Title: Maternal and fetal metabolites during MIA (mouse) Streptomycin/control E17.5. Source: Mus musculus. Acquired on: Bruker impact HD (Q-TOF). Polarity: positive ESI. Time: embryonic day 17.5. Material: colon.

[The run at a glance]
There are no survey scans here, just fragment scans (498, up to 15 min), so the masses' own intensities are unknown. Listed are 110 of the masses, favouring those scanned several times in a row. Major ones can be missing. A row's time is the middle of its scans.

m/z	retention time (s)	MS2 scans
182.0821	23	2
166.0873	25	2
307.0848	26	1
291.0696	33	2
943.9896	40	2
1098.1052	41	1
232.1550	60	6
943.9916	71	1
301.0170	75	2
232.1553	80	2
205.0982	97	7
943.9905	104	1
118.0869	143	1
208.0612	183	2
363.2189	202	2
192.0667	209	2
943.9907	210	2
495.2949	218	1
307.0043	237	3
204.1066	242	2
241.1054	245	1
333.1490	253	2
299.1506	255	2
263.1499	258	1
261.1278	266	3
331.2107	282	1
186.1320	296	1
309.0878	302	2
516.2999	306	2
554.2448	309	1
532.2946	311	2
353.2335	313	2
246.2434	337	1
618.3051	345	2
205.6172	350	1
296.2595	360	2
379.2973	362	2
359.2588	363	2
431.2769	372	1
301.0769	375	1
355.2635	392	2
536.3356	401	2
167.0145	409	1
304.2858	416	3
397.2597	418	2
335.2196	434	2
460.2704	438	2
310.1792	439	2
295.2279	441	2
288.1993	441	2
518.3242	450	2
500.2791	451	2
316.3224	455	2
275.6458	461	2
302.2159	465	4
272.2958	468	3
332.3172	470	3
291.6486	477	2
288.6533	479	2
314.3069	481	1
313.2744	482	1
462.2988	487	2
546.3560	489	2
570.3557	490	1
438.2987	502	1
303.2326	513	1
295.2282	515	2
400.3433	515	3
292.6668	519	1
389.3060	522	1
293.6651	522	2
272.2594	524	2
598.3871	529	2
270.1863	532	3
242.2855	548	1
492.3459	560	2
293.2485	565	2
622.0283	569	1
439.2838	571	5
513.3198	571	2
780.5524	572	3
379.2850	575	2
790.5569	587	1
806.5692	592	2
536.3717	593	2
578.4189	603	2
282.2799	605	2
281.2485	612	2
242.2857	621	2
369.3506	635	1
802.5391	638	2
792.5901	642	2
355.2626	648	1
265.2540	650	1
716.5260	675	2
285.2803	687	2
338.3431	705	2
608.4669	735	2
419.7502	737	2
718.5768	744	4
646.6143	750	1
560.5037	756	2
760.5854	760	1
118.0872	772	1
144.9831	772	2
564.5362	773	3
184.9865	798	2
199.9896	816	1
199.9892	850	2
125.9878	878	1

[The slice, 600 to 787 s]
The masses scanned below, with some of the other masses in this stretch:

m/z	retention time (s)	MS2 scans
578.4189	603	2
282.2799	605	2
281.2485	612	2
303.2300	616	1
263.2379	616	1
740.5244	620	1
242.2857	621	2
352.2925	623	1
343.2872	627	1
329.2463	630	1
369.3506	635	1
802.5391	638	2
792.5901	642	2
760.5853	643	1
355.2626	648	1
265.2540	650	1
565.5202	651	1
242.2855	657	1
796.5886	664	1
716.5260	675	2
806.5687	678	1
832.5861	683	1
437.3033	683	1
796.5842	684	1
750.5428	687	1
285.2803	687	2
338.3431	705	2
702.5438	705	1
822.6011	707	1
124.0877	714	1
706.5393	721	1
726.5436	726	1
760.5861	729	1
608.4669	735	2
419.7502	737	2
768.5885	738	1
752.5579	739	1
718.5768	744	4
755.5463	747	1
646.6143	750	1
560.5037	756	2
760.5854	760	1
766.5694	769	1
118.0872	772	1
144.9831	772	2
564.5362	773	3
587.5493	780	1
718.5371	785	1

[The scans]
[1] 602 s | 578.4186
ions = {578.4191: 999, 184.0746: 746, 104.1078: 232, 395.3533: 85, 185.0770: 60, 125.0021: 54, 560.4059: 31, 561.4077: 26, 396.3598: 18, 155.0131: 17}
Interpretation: Fragments are those of a lysophosphatidylcholine. Mass fits LPC 22:1, C30H60NO7P, as [M+H]+.
Peak formulas, by exact mass:
  104.1078 C5H14NO+
  184.0746 C5H15NO4P+
  395.3533 C25H47O3+
  578.4191 C30H61NO7P+ precursor

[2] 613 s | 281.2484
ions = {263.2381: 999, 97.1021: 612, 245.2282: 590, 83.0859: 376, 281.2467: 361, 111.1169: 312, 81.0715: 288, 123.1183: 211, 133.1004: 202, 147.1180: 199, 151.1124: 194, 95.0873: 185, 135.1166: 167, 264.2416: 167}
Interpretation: Ion formula C18H33O2+; adduct and structure open. Likely class: Fatty Acyls.
Peak formulas, by exact mass:
  81.0715 C6H9+
  83.0859 C6H11+
  95.0873 C7H11+
  97.1021 C7H13+
  111.1169 C8H15+
  123.1183 C9H15+
  135.1166 C10H15+
  147.1180 C11H15+
  151.1124 C10H15O+
  245.2282 C18H29+ (loss of 2 H2O)
  263.2381 C18H31O+ (loss of H2O)
  281.2467 C18H33O2+ precursor

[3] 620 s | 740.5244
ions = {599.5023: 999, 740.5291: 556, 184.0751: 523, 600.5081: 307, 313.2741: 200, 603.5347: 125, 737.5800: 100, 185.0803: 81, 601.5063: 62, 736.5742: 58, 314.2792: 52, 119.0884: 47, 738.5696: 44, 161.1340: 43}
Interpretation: Ion formula C41H75NO8P+; adduct and structure open. Likely class: Glycerophospholipids.
Peak formulas, by exact mass:
  161.1340 C12H17+
  184.0751 C5H15NO4P+
  313.2741 C19H37O3+
  603.5347 C39H71O4+
  740.5291 C41H75NO8P+ precursor

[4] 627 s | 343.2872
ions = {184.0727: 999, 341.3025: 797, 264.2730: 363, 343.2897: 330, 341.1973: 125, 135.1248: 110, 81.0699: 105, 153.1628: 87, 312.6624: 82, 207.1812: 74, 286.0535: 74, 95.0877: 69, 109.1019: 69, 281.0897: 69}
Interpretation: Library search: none. No confident formula. Fragments with one fitting formula: 109.1019 C8H13+, 81.0699 C6H9+.

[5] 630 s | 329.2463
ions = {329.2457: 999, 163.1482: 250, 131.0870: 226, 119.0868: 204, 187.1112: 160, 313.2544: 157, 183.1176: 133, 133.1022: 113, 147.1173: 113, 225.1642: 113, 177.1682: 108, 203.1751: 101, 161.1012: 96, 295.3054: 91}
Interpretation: Ion formula C20H34NaO2+; adduct and structure open. This ion alone may not settle the call.

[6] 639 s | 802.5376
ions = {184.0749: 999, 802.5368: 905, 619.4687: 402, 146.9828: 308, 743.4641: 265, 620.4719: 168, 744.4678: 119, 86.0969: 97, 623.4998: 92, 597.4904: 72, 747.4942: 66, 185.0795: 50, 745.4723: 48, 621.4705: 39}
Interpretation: Ion formula C44H78NNaO8P+; adduct and structure open. Likely class: Glycerophospholipids.
Peak formulas, by exact mass:
  86.0969 C5H12N+
  146.9828 C2H5NaO4P+
  743.4641 C41H69NaO8P+ (loss of C3H9N)
  747.4942 C41H73NaO8P+ (loss of C3H5N)
  802.5368 C44H78NNaO8P+ precursor

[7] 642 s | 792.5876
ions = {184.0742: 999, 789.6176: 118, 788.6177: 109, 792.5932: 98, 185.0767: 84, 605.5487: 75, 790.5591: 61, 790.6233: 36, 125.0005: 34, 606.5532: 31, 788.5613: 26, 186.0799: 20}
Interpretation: Lipid: PC O-38:6 (C46H82NO7P, [M+H]+).
Peak formulas, by exact mass:
  184.0742 C5H15NO4P+
  792.5932 C46H83NO7P+ precursor

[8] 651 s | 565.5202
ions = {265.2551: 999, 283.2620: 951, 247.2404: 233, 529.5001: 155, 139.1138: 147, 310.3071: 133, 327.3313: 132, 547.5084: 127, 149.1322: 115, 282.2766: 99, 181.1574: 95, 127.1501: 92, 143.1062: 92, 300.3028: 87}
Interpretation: Ion formula C36H69O4+; adduct and structure open. A better scan would help confirm this.

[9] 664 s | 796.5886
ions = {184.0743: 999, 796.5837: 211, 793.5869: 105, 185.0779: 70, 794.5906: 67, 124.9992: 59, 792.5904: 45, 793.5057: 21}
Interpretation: Ion formula C45H83NO8P+; adduct and structure open. Likely class: Glycerophospholipids.
Peak formulas, by exact mass:
  184.0743 C5H15NO4P+
  796.5837 C45H83NO8P+ precursor

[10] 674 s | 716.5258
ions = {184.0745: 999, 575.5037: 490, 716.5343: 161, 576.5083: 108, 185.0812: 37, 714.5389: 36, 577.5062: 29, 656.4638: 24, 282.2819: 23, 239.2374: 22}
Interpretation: Ion formula C39H75NO8P+; adduct and structure open. Likely class: Glycerophospholipids.
Peak formulas, by exact mass:
  184.0745 C5H15NO4P+
  575.5037 C37H67O4+
  716.5343 C39H75NO8P+ precursor

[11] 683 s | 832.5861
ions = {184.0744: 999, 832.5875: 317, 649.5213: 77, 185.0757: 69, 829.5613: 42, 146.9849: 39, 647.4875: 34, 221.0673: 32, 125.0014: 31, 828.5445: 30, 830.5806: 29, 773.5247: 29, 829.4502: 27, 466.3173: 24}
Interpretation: Ion C48H83NO8P+, likely [M+H]+ of C48H82NO8P; structure open. Likely class: Glycerophospholipids.
Peak formulas, by exact mass:
  184.0744 C5H15NO4P+
  832.5875 C48H83NO8P+ precursor

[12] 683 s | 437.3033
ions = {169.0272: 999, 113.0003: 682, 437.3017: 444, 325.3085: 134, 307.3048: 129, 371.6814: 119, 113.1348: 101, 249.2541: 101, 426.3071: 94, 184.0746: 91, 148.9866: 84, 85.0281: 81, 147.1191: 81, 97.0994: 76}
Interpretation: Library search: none. Candidate ion formulas, none certain: C22H46O6P+, score 0.27.

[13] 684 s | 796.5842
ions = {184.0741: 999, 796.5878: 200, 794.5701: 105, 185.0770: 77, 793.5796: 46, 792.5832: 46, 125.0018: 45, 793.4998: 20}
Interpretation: Ion formula C45H83NO8P+; adduct and structure open. Likely class: Glycerophospholipids.
Peak formulas, by exact mass:
  184.0741 C5H15NO4P+
  796.5878 C45H83NO8P+ precursor

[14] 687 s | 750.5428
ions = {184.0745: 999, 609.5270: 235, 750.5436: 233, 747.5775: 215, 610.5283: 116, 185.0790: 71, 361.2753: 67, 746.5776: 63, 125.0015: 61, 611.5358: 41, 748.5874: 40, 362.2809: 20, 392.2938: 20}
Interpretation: Ion formula C43H77NO7P+; adduct and structure open. Likely class: Glycerophospholipids.
Peak formulas, by exact mass:
  125.0015 C2H6O4P+
  184.0745 C5H15NO4P+
  361.2753 C23H37O3+
  609.5270 C41H69O3+
  750.5436 C43H77NO7P+ precursor

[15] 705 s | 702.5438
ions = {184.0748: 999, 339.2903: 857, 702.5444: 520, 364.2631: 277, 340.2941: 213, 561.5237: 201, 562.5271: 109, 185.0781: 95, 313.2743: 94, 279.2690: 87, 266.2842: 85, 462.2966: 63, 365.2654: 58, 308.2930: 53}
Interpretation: Ion formula C39H77NO7P+; adduct and structure open. Likely class: Glycerophospholipids.
Peak formulas, by exact mass:
  184.0748 C5H15NO4P+
  266.2842 C18H36N+
  279.2690 C19H35O+
  313.2743 C19H37O3+
  339.2903 C21H39O3+
  364.2631 C18H39NO4P+
  561.5237 C37H69O3+
  702.5444 C39H77NO7P+ precursor

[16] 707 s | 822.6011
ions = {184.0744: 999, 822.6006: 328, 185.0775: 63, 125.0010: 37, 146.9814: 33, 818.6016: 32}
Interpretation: Tentative composition C47H85NO8P+.
Peak formulas, by exact mass:
  184.0744 C5H15NO4P+
  822.6006 C47H85NO8P+ precursor

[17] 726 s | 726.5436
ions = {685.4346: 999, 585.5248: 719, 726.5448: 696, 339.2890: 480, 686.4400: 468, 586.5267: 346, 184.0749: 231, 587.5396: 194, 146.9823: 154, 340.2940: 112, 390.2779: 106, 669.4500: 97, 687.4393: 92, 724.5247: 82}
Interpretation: Tentative composition C41H77NO7P+.

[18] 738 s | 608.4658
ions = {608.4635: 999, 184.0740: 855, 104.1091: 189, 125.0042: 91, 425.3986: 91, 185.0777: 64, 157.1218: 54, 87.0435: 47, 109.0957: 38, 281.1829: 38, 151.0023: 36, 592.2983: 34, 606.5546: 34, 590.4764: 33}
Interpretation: Level 3: LPC 24:0 | C32H66NO7P | [M+H]+.
Peak formulas, by exact mass:
  87.0435 C4H7O2+
  184.0740 C5H15NO4P+
  425.3986 C27H53O3+
  608.4635 C32H67NO7P+ precursor

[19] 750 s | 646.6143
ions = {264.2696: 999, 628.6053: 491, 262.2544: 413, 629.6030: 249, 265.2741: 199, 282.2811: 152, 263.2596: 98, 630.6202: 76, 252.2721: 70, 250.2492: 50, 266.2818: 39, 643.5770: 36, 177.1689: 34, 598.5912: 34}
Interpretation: Level 3: Cer 42:3;O2 | C42H79NO3 | [M+H]+. Sum composition; the individual chains are not resolved.
Peak formulas, by exact mass:
  262.2544 C18H32N+
  264.2696 C18H34N+
  282.2811 C18H36NO+
  628.6053 C42H78NO2+ (loss of H2O)

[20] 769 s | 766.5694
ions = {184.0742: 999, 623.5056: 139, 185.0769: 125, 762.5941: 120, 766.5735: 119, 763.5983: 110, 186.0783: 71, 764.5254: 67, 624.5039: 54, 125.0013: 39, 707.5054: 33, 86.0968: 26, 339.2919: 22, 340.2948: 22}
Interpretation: Ion formula C44H81NO7P+; adduct and structure open. Likely class: Glycerophospholipids.
Peak formulas, by exact mass:
  184.0742 C5H15NO4P+
  624.5039 C33H71NO7P+
  766.5735 C44H81NO7P+ precursor

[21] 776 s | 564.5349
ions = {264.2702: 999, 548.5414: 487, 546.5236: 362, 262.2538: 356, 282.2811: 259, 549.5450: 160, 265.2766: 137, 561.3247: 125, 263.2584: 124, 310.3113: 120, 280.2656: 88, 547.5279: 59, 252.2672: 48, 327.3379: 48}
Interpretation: [M+H]+ of Cer 36:2;O2, C36H69NO3 (rule-based lipid annotation). Sum composition; the individual chains are not resolved.
Peak formulas, by exact mass:
  262.2538 C18H32N+
  264.2702 C18H34N+
  280.2656 C18H34NO+
  282.2811 C18H36NO+
  310.3113 C20H40NO+

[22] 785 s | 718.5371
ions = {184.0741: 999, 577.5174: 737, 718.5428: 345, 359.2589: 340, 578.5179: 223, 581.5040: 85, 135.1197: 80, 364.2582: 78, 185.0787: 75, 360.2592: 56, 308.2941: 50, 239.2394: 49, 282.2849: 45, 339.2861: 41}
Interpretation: Ion formula C39H77NO8P+; adduct and structure open. Likely class: Glycerophospholipids.
Peak formulas, by exact mass:
  184.0741 C5H15NO4P+
  239.2394 C16H31O+
  359.2589 C23H35O3+
  718.5428 C39H77NO8P+ precursor

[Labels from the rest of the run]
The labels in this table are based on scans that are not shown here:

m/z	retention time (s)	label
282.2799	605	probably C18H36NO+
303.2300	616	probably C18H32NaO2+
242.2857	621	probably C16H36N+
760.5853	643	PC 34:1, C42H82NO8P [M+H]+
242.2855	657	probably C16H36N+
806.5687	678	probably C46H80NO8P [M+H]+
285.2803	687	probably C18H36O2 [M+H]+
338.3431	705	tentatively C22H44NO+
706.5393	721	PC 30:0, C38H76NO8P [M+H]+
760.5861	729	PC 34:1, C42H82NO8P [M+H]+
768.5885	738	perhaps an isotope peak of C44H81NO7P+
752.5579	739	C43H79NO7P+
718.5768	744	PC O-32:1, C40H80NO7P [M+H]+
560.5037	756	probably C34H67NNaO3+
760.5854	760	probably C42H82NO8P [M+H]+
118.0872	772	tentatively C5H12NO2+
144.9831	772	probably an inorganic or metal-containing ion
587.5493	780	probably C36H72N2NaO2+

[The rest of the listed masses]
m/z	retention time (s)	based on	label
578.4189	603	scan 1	LPC 22:1, C30H60NO7P [M+H]+
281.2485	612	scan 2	C18H33O2+
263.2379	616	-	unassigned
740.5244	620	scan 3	C41H75NO8P+
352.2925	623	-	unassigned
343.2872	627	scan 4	unassigned
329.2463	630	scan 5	probably C20H34NaO2+
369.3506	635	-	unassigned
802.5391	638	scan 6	C44H78NNaO8P+
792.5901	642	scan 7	PC O-38:6, C46H82NO7P [M+H]+
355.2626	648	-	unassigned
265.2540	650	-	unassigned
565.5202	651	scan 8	probably C36H69O4+
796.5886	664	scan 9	C45H83NO8P+
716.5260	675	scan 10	C39H75NO8P+
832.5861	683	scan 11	probably C48H82NO8P [M+H]+
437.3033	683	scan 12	unassigned
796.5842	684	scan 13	C45H83NO8P+
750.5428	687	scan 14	C43H77NO7P+
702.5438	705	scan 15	C39H77NO7P+
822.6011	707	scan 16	tentatively C47H85NO8P+
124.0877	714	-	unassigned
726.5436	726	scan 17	tentatively C41H77NO7P+
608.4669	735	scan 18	LPC 24:0, C32H66NO7P [M+H]+
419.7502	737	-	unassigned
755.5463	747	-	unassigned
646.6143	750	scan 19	Cer 42:3;O2, C42H79NO3 [M+H]+
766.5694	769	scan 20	C44H81NO7P+
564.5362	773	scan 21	Cer 36:2;O2, C36H69NO3 [M+H]+
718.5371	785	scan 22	C39H77NO8P+